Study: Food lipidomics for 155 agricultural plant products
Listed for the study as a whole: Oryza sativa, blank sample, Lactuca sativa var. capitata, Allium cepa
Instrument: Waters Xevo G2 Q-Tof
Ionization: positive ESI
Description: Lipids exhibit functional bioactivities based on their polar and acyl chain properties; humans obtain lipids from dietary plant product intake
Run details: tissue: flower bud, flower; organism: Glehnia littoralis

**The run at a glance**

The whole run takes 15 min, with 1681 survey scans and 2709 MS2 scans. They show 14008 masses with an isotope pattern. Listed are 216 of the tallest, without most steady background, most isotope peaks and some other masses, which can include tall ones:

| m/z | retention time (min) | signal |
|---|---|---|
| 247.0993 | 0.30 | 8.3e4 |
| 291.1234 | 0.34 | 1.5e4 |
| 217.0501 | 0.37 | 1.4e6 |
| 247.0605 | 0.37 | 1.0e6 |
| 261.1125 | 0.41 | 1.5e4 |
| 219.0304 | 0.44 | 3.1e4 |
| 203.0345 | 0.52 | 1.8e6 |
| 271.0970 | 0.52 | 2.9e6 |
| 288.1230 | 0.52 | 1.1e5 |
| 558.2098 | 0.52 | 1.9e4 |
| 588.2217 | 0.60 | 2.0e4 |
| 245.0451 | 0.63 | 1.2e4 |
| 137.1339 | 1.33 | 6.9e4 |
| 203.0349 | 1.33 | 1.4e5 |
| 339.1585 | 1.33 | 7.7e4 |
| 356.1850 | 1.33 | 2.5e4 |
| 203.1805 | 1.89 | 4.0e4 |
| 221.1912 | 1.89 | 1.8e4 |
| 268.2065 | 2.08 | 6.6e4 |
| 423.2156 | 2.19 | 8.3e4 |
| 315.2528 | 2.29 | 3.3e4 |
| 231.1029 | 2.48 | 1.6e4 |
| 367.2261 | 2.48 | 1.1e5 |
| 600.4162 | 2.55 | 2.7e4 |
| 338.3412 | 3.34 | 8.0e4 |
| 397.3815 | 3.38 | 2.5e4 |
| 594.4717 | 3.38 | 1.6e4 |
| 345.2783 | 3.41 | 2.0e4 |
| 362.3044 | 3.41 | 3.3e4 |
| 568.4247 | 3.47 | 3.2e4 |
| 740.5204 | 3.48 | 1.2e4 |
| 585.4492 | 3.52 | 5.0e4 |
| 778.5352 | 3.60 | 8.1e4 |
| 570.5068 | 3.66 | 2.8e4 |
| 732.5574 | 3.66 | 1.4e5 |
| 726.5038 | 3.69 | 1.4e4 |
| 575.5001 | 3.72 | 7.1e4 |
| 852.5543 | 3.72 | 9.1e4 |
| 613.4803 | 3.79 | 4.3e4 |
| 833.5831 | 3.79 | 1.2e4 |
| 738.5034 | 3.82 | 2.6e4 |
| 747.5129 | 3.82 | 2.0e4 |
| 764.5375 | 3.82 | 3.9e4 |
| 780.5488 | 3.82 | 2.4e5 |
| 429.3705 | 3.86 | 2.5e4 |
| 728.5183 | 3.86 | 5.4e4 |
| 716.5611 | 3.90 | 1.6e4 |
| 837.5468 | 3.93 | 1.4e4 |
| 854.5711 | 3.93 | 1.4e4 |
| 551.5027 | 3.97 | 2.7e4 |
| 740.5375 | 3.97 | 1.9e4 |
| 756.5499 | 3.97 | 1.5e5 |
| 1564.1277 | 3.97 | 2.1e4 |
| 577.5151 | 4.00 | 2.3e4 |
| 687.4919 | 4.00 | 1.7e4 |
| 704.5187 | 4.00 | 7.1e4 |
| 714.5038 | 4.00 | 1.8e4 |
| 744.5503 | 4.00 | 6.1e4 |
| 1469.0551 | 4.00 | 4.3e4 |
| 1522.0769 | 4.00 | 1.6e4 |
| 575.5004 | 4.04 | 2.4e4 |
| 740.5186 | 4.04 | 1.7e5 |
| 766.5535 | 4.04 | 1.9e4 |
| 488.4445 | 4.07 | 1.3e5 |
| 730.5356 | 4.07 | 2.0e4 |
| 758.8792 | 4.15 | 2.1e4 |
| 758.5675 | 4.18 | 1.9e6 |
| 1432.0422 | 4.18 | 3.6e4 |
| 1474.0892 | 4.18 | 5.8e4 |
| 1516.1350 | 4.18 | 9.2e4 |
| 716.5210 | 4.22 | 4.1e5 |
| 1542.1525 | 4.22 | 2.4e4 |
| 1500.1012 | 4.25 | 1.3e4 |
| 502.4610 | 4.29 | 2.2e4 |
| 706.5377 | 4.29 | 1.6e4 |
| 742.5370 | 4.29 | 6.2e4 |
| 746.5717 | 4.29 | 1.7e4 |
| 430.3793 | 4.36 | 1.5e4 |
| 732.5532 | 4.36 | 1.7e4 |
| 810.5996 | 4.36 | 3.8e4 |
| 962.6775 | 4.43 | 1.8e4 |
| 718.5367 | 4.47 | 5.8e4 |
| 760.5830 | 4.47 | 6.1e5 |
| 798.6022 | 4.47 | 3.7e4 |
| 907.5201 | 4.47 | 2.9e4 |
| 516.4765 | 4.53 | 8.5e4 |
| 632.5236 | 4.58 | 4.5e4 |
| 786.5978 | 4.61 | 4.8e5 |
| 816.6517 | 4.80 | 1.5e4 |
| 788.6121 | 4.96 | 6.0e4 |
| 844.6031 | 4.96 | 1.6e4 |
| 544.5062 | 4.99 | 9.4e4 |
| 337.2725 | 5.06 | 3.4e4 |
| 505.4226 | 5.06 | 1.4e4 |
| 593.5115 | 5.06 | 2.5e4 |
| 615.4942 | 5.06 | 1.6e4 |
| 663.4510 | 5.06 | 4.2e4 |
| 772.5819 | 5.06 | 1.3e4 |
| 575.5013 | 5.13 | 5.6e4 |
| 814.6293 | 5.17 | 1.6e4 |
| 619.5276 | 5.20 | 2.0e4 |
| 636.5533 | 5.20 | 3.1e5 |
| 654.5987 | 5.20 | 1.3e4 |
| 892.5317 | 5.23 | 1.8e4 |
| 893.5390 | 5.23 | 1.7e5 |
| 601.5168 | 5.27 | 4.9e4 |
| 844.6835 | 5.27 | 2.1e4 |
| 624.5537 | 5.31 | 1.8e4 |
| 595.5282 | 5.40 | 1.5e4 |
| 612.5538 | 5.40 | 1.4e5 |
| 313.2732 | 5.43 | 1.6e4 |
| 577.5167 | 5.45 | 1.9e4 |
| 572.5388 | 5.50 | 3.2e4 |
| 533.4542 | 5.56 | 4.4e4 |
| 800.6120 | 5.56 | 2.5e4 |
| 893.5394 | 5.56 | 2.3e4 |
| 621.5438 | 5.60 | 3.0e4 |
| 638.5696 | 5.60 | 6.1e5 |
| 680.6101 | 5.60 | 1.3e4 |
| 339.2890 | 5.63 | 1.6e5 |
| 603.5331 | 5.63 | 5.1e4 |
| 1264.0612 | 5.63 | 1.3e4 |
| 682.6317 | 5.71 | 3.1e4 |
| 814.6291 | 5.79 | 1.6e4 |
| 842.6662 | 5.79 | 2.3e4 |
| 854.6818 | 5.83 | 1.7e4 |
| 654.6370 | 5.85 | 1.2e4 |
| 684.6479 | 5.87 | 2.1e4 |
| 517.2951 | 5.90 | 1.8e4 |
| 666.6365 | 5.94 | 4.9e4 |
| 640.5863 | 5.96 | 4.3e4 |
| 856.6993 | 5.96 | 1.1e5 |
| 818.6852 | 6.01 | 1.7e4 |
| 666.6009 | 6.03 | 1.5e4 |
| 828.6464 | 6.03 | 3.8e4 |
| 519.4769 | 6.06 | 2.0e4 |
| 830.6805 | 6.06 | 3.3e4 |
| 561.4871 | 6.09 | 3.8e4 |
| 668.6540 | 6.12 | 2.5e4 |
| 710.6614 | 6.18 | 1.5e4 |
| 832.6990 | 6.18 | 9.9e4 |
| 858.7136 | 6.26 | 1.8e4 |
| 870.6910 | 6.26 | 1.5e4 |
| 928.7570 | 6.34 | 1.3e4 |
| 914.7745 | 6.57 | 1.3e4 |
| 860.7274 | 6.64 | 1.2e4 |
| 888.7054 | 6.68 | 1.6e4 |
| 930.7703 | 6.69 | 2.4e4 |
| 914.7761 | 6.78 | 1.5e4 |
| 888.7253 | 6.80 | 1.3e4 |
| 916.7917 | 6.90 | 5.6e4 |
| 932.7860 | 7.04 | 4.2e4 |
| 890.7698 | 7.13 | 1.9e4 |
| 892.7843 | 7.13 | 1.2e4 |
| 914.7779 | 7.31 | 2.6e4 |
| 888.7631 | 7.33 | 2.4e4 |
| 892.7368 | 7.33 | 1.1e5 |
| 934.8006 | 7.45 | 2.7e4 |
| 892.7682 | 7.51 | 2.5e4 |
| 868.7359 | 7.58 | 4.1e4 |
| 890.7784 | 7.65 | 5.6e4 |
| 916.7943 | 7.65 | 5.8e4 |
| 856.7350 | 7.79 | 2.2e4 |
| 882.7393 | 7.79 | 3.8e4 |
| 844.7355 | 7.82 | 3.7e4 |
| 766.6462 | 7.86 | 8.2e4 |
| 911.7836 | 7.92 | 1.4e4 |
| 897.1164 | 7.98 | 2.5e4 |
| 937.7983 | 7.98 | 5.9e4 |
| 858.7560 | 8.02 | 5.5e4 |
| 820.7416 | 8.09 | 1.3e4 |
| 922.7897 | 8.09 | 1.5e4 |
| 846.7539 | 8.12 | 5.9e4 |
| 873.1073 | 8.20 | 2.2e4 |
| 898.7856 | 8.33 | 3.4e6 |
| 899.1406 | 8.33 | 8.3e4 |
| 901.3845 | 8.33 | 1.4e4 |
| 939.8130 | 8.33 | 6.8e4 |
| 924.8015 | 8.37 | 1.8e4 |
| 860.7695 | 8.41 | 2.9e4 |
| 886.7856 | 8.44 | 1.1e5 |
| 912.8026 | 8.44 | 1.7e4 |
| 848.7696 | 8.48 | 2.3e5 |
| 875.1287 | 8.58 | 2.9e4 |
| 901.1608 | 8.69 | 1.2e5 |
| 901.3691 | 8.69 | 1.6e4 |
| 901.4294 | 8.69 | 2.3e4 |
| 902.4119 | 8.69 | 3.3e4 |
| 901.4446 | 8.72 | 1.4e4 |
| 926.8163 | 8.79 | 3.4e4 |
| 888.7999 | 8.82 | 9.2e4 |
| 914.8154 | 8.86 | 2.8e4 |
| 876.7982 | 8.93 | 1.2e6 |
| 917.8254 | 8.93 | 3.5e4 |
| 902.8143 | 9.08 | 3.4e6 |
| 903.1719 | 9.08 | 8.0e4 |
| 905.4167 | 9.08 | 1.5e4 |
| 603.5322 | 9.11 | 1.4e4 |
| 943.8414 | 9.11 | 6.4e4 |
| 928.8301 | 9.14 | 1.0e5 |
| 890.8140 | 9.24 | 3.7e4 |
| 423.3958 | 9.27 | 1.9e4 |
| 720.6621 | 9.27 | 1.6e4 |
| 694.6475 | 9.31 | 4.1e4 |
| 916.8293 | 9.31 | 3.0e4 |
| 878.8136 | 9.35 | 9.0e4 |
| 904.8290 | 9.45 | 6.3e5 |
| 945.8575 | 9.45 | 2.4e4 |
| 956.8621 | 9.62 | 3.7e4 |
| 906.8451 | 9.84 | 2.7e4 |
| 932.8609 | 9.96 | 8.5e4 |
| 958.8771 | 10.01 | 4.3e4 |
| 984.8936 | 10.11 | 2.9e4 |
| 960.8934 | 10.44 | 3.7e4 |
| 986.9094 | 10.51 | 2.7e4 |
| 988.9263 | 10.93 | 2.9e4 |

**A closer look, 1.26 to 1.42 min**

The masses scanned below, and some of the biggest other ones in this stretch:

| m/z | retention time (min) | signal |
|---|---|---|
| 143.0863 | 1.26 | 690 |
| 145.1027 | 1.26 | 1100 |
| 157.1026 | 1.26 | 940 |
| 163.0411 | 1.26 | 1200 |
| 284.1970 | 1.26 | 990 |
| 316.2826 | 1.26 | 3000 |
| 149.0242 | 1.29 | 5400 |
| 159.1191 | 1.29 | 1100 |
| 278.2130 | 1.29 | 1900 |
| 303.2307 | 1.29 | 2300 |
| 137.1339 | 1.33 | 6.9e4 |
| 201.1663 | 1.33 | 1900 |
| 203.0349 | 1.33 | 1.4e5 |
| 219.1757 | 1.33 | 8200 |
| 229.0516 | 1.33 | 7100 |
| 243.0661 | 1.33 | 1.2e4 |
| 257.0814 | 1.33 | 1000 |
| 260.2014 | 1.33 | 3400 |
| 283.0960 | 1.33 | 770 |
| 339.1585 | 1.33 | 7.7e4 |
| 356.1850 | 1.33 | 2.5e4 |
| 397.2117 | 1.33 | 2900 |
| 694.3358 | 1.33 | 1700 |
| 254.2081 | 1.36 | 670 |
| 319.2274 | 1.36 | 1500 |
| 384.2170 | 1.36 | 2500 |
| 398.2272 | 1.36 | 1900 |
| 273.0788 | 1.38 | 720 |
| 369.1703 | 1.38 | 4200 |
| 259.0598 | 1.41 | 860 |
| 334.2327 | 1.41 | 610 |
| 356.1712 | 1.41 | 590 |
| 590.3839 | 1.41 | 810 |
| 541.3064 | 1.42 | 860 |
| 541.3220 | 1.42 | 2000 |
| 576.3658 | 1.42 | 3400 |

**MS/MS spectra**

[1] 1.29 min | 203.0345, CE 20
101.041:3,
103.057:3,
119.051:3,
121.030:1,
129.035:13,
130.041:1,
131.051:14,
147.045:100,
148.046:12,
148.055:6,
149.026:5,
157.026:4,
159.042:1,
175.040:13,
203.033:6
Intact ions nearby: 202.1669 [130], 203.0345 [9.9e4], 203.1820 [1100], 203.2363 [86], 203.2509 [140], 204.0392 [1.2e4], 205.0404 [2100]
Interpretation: The ion is C11H7O4+. Likely class: Coumarins and derivatives.
Fragment ions: 203.033 C11H7O4+ precursor; 175.040 C10H7O3+ (CO lost); 147.045 C9H7O2+ (C2O2 lost); 131.051 C9H7O+ (C2O3 lost); 129.035 C9H5O+ (C2H2O3 lost)

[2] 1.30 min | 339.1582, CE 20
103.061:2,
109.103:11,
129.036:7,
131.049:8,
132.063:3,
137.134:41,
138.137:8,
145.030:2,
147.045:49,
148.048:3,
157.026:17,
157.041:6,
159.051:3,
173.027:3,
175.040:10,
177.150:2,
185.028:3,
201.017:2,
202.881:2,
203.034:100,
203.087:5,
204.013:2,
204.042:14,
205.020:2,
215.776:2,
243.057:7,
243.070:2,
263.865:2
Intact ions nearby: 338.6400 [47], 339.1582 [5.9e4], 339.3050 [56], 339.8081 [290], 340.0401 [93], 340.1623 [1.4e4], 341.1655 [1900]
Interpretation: Tentatively 8-geranyloxypsoralen, CC(C)=CCCC(C)=CCOc1c2occc2cc2ccc(=O)oc12 or a related isomer (C21H22O4, [M+H]+). Likely class: Coumarins and derivatives.
Candidates for C21H22O4 [M+H]+, with the chance of each: 8-geranyloxypsoralen, CC(C)=CCCC(C)=CCOc1c2occc2cc2ccc(=O)oc12, p=0.25; CC1=C(COc2c3occc3cc3ccc(=O)oc23)CC(C)(C)CC1, p=0.08; none of these, p=0.67
Fragment ions: 203.087 C16H11+; 203.034 C11H7O4+; 175.040 C10H7O3+; 147.045 C9H7O2+; 137.134 C10H17+; 131.049 C9H7O+; 109.103 C8H13+

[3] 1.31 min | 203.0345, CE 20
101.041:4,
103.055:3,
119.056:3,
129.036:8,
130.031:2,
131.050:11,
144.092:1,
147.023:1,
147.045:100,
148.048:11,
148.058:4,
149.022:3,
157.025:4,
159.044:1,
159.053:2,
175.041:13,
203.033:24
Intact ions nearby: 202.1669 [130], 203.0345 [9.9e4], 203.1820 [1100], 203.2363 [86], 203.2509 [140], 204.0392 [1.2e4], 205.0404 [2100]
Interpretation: Comes out with scan 2, whose fragments include this mass, so it may be a piece formed before the scan. Going by this scan only: C11H7O4+; most likely C11H6O4 as [M+H]+. No structure assigned. Likely class: Coumarins and derivatives. This scan alone may not settle the call.
Candidates for C11H6O4 [M+H]+, with the chance of each: Xanthotoxol, O=c1ccc2cc3ccoc3c(O)c2o1, p=0.32; pyrano[3,2-h][1,4]benzodioxin-9-one, O=c1ccc2ccc3c(c2o1)OC=CO3, p=0.09; Heratomol, O=c1ccc2cc(O)c3occc3c2o1, p=0.07; Isobergaptol, O=c1ccc2c(O)cc3occc3c2o1, p=0.05; Bergaptol, O=c1ccc2c(O)c3ccoc3cc2o1, p=0.04; none of these, p=0.43
Fragment ions: 203.033 C11H7O4+ precursor; 175.041 C10H7O3+ (CO lost); 147.045 C9H7O2+ (C2O2 lost); 131.050 C9H7O+ (C2O3 lost)

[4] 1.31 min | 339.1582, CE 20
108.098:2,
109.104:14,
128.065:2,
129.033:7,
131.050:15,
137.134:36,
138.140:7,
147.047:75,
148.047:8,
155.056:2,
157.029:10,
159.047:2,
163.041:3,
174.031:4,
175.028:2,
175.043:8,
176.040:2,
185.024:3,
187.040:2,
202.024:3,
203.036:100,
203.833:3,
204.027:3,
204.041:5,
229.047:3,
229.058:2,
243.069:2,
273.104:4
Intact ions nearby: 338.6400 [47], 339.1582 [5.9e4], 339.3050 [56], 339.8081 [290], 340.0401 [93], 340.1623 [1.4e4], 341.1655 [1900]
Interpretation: Tentatively 8-geranyloxypsoralen, CC(C)=CCCC(C)=CCOc1c2occc2cc2ccc(=O)oc12 or a related isomer (C21H22O4, [M+H]+). Likely class: Coumarins and derivatives.
Candidates for C21H22O4 [M+H]+, with the chance of each: 8-geranyloxypsoralen, CC(C)=CCCC(C)=CCOc1c2occc2cc2ccc(=O)oc12, p=0.25; CC1=C(COc2c3occc3cc3ccc(=O)oc23)CC(C)(C)CC1, p=0.08; none of these, p=0.67
Fragment ions: 203.036 C11H7O4+; 137.134 C10H17+; 131.050 C9H7O+; 129.033 C9H5O+

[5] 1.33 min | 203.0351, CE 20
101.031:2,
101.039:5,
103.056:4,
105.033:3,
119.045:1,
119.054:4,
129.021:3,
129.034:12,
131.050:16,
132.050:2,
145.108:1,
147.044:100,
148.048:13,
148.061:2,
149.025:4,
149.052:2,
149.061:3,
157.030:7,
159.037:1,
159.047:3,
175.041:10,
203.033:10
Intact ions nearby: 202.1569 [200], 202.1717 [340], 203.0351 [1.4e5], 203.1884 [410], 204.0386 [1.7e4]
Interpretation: Appears at about the same time as scan 2, which has this ion among its fragments, so it may be a piece formed before the scan. From this scan alone: The ion is C11H7O4+. Likely class: Coumarins and derivatives. Possibly formed in the source.
Fragment ions: 203.033 C11H7O4+ precursor; 175.041 C10H7O3+ (CO lost); 149.025 C8H5O3+ (C3H2O lost); 147.044 C9H7O2+ (C2O2 lost); 131.050 C9H7O+ (C2O3 lost); 129.034 C9H5O+ (C2H2O3 lost); 101.039 C8H5+

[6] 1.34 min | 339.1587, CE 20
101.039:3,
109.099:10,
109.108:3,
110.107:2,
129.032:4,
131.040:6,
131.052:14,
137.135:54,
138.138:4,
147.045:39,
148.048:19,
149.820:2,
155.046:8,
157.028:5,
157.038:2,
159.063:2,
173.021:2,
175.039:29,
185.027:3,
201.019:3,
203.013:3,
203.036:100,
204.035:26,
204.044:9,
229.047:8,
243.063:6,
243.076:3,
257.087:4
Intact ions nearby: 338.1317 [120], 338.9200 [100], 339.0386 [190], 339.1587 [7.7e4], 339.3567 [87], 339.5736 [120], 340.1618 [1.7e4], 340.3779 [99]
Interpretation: Tentatively Bergamottin, CC(C)=CCCC(C)=CCOc1c2ccoc2cc2oc(=O)ccc12 or a related isomer (C21H22O4, [M+H]+). This scan alone may not settle the call.
Candidates for C21H22O4 [M+H]+, with the chance of each: Bergamottin, CC(C)=CCCC(C)=CCOc1c2ccoc2cc2oc(=O)ccc12, p=0.21; C=CC(C)(CCC=C(C)C)Oc1c2ccoc2cc2oc(=O)ccc12, p=0.12; 8-geranyloxypsoralen, CC(C)=CCCC(C)=CCOc1c2occc2cc2ccc(=O)oc12, p=0.09; 4-(2,7-dimethylocta-2,6-dienoxy)furo[3,2-g]chromen-7-one, CC(C)=CCCC=C(C)COc1c2ccoc2cc2oc(=O)ccc12, p=0.08; CC(C)=CCCC(C)=CCOc1cc(=O)oc2cc3occc3cc12, p=0.04; none of these, p=0.46
Fragment ions: 203.036 C11H7O4+; 175.039 C10H7O3+; 147.045 C9H7O2+

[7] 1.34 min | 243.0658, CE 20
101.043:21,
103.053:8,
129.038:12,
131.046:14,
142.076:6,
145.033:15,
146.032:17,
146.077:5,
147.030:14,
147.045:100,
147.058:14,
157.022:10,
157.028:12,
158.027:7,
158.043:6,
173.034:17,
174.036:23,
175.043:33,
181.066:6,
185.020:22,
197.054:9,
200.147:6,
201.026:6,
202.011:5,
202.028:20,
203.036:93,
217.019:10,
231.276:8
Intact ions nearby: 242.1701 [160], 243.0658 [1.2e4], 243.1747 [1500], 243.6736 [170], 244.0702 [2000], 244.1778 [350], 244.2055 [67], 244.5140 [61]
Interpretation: Tentative composition C14H11O4+.
Candidates for C14H10O4 [M+H]+, with the chance of each: 4-prop-2-enoxyfuro[3,2-g]chromen-7-one, C=CCOc1c2ccoc2cc2oc(=O)ccc12, p=0.11; 8-Allyloxypsoralen, C=CCOc1c2occc2cc2ccc(=O)oc12, p=0.09; 5-Allyloxypsoralen, C=CCOc1cc(=O)oc2cc3occc3cc12, p=0.06; none of these, p=0.74
Fragment ions: 203.036 C11H7O4+ (C3H4 lost); 181.066 C13H9O+ (CH2O3 lost); 147.045 C9H7O2+ (C5H4O2 lost)

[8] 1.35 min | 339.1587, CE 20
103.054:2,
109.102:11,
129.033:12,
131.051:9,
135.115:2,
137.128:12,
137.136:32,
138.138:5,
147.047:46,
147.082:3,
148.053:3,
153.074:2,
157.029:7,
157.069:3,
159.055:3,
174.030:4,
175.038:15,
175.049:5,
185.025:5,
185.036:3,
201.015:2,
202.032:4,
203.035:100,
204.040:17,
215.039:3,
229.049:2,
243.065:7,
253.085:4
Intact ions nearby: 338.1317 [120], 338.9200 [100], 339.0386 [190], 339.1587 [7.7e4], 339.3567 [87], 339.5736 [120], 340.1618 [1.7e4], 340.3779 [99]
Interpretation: C21H23O4+; most likely C21H22O4 as [M+H]+. No structure assigned.

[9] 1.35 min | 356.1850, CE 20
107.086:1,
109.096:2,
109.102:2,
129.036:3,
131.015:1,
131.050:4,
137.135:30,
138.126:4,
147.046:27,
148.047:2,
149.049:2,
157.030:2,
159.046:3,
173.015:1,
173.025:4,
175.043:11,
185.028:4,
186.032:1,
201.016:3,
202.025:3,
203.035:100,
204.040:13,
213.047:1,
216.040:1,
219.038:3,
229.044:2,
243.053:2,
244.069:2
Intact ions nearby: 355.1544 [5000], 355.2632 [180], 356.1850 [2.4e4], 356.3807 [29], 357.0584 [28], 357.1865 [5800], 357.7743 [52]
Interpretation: Appears at about the same time as scan 2, and the two masses fit one molecule, C21H22O4, as [M+H]+ there and [M+NH4]+ here. Tentatively 8-geranyloxypsoralen, CC(C)=CCCC(C)=CCOc1c2occc2cc2ccc(=O)oc12 (C21H22O4, [M+NH4]+). Likely class: Prenol lipids.
Candidates for C21H22O4 [M+NH4]+, with the chance of each: 8-geranyloxypsoralen, CC(C)=CCCC(C)=CCOc1c2occc2cc2ccc(=O)oc12, p=0.58; Bergamottin, CC(C)=CCCC(C)=CCOc1c2ccoc2cc2oc(=O)ccc12, p=0.11; CC=C(C)CCC=C(C)COc1cc2cc3ccoc3cc2oc1=O, p=0.03; none of these, p=0.28
Fragment ions: 203.035 C11H7O4+; 147.046 C9H7O2+; 131.050 C9H7O+

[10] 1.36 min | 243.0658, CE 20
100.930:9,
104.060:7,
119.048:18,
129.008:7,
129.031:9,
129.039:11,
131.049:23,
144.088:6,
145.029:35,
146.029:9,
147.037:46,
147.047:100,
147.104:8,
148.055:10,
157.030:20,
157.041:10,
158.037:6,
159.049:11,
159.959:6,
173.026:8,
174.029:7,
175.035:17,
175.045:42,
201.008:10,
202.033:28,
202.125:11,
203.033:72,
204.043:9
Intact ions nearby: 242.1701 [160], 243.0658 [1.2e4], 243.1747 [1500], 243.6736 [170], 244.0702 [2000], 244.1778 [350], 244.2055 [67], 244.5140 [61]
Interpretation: Tentative composition C14H11O4+. Some main peaks are unassigned, so the spectrum may be mixed.

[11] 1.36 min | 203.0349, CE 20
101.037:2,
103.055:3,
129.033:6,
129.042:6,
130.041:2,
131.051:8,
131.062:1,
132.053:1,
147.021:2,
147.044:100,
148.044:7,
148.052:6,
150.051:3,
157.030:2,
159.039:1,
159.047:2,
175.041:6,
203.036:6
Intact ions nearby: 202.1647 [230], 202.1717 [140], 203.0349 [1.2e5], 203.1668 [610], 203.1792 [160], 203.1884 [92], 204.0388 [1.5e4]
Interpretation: Elutes with scan 2, whose fragments include this mass, so it may be a piece formed before the scan. Without that clue: The ion is C11H7O4+. Likely class: Coumarins and derivatives. Possibly formed in the source.
Fragment ions: 203.036 C11H7O4+ precursor; 175.041 C10H7O3+ (CO lost); 147.044 C9H7O2+ (C2O2 lost); 131.051 C9H7O+ (C2O3 lost); 129.033 C9H5O+ (C2H2O3 lost)

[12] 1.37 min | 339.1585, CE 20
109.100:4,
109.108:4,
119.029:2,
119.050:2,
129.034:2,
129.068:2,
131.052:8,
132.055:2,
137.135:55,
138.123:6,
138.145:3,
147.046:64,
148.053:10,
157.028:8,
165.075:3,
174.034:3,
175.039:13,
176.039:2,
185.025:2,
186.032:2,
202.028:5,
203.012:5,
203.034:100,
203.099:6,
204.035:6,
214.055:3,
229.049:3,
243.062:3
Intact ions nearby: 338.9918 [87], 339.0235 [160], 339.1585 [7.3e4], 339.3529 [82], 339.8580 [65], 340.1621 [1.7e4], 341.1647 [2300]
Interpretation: Tentatively 8-geranyloxypsoralen, CC(C)=CCCC(C)=CCOc1c2occc2cc2ccc(=O)oc12 or a related isomer (C21H22O4, [M+H]+). Likely class: Coumarins and derivatives.
Candidates for C21H22O4 [M+H]+, with the chance of each: 8-geranyloxypsoralen, CC(C)=CCCC(C)=CCOc1c2occc2cc2ccc(=O)oc12, p=0.25; CC1=C(COc2c3occc3cc3ccc(=O)oc23)CC(C)(C)CC1, p=0.08; none of these, p=0.67
Fragment ions: 203.034 C11H7O4+; 175.039 C10H7O3+; 147.046 C9H7O2+; 137.135 C10H17+

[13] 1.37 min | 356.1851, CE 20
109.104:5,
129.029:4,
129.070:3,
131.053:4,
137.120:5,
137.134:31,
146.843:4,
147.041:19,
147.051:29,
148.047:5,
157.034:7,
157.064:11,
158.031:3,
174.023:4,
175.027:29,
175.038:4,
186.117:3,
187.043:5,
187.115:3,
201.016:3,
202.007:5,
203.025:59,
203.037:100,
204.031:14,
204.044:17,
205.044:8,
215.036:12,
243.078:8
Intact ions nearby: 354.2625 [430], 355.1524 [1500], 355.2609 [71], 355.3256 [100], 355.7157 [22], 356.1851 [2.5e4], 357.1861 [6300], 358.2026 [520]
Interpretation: Appears at about the same time as scan 2, and together they fit one molecule, C21H22O4, as [M+H]+ there and [M+NH4]+ here. So this ion is probably C21H26NO4+.

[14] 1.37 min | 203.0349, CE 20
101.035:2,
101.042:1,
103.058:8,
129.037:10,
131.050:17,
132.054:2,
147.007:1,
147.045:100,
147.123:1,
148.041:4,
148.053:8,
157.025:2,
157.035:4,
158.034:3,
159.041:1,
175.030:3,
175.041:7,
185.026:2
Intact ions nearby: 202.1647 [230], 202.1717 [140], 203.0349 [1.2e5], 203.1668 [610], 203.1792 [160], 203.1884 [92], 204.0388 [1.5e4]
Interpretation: Elutes with scan 2, whose fragments include this mass, so it may be a piece broken off in the ion source. Going by this scan only: The ion is C11H7O4+. Possibly formed in the source.
Fragment ions: 175.041 C10H7O3+ (CO lost); 147.045 C9H7O2+ (C2O2 lost); 131.050 C9H7O+ (C2O3 lost)

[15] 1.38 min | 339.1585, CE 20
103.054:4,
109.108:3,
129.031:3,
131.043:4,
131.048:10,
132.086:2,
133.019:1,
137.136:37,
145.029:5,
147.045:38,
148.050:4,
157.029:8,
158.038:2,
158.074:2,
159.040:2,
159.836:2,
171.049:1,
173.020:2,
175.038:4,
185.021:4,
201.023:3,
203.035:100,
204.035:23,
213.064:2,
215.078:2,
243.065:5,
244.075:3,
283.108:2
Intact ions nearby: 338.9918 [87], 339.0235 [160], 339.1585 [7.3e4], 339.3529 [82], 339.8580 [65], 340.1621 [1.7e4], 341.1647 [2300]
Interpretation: Tentatively Bergamottin, CC(C)=CCCC(C)=CCOc1c2ccoc2cc2oc(=O)ccc12 or a related isomer (C21H22O4, [M+H]+). This scan alone may not settle the call.
Candidates for C21H22O4 [M+H]+, with the chance of each: Bergamottin, CC(C)=CCCC(C)=CCOc1c2ccoc2cc2oc(=O)ccc12, p=0.21; C=CC(C)(CCC=C(C)C)Oc1c2ccoc2cc2oc(=O)ccc12, p=0.12; 8-geranyloxypsoralen, CC(C)=CCCC(C)=CCOc1c2occc2cc2ccc(=O)oc12, p=0.09; 4-(2,7-dimethylocta-2,6-dienoxy)furo[3,2-g]chromen-7-one, CC(C)=CCCC=C(C)COc1c2ccoc2cc2oc(=O)ccc12, p=0.08; CC(C)=CCCC(C)=CCOc1cc(=O)oc2cc3occc3cc12, p=0.04; none of these, p=0.46
Fragment ions: 243.065 C14H11O4+ (C7H12 lost); 203.035 C11H7O4+; 175.038 C10H7O3+; 147.045 C9H7O2+; 145.029 C9H5O2+

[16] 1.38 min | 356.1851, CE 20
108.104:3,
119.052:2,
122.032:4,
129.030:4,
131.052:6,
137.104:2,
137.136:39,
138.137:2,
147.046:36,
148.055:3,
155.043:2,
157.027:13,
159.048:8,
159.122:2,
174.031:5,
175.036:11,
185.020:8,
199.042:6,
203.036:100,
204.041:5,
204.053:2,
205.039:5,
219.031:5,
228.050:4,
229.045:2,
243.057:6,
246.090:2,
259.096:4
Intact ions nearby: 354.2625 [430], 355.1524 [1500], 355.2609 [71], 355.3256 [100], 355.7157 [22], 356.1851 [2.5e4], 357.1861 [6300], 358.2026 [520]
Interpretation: Comes out with scan 2, and the two masses fit one molecule, C21H22O4, as [M+H]+ there and [M+NH4]+ here. That would make the ion C21H26NO4+.
Fragment ions: 259.096 C15H15O4+ (C6H11N lost); 203.036 C11H7O4+; 199.042 C12H7O3+; 147.046 C9H7O2+

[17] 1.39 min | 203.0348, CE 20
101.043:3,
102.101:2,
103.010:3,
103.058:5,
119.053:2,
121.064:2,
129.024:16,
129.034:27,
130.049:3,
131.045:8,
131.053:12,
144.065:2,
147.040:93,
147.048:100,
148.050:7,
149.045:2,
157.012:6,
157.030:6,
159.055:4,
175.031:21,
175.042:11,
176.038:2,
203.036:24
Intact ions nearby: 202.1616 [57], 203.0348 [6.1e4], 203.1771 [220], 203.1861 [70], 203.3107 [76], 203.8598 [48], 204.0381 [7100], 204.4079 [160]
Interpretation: Comes out with scan 2, whose fragments include this mass, so it may be a piece formed before the scan. Going by this scan only: The ion is C11H7O4+. This scan alone may not settle the call. Some main peaks are unassigned, so the spectrum may be mixed.

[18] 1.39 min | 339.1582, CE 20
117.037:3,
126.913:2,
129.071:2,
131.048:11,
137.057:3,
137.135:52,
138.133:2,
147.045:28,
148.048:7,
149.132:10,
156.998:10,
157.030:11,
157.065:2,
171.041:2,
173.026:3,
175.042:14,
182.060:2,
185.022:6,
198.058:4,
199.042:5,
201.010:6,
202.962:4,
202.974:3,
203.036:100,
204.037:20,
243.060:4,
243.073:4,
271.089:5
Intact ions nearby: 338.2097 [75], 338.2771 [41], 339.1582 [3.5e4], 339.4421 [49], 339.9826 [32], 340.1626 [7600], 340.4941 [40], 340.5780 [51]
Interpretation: Tentatively Bergamottin, CC(C)=CCCC(C)=CCOc1c2ccoc2cc2oc(=O)ccc12 or a related isomer (C21H22O4, [M+H]+). This scan alone may not settle the call.
Candidates for C21H22O4 [M+H]+, with the chance of each: Bergamottin, CC(C)=CCCC(C)=CCOc1c2ccoc2cc2oc(=O)ccc12, p=0.21; C=CC(C)(CCC=C(C)C)Oc1c2ccoc2cc2oc(=O)ccc12, p=0.12; 8-geranyloxypsoralen, CC(C)=CCCC(C)=CCOc1c2occc2cc2ccc(=O)oc12, p=0.09; 4-(2,7-dimethylocta-2,6-dienoxy)furo[3,2-g]chromen-7-one, CC(C)=CCCC=C(C)COc1c2ccoc2cc2oc(=O)ccc12, p=0.08; CC(C)=CCCC(C)=CCOc1cc(=O)oc2cc3occc3cc12, p=0.04; none of these, p=0.46
Fragment ions: 203.036 C11H7O4+; 199.042 C12H7O3+; 149.132 C11H17+; 147.045 C9H7O2+

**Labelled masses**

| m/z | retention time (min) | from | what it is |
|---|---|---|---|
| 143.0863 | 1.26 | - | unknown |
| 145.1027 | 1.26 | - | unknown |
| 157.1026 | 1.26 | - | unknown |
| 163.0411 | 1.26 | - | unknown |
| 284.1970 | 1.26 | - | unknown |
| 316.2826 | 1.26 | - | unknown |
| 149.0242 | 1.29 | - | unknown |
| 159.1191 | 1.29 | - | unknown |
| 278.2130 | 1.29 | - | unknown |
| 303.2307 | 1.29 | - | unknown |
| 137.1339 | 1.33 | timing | probably an in-source fragment of the molecule that gives 339.1585 (tentatively 8-geranyloxypsoralen or an isomer) |
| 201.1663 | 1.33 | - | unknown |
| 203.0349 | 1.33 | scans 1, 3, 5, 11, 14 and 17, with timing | C11H7O4+, probably an in-source fragment of the molecule that gives 339.1585 (tentatively 8-geranyloxypsoralen or an isomer) |
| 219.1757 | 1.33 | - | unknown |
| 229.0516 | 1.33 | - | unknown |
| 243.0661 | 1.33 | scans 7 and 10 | tentatively C14H11O4+ |
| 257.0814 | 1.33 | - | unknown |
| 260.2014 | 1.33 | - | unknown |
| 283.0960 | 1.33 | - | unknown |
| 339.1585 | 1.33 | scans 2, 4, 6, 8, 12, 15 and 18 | tentatively 8-geranyloxypsoralen or an isomer, C21H22O4 [M+H]+ |
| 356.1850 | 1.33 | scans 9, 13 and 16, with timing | probably [M+NH4]+ of the molecule that gives 339.1585 (tentatively 8-geranyloxypsoralen or an isomer) |
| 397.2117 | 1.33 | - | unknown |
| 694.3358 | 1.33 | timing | probably [2M+NH4]+ of the molecule that gives 339.1585 (tentatively 8-geranyloxypsoralen or an isomer) |
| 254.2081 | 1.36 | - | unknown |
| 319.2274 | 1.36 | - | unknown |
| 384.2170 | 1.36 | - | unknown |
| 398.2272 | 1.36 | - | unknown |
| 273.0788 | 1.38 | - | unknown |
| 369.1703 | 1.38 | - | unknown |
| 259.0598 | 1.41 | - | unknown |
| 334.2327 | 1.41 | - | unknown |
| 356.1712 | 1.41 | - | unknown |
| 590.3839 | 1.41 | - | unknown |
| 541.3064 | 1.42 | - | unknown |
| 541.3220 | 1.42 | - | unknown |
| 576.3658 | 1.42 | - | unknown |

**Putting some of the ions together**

- At 1.33 min, 5 masses probably come from one molecule, tentatively 8-geranyloxypsoralen or an isomer (C21H22O4): 339.1585 [M+H]+, 356.1850 [M+NH4]+, 694.3358 [2M+NH4]+, 137.1339 fragment and 203.0349 fragment.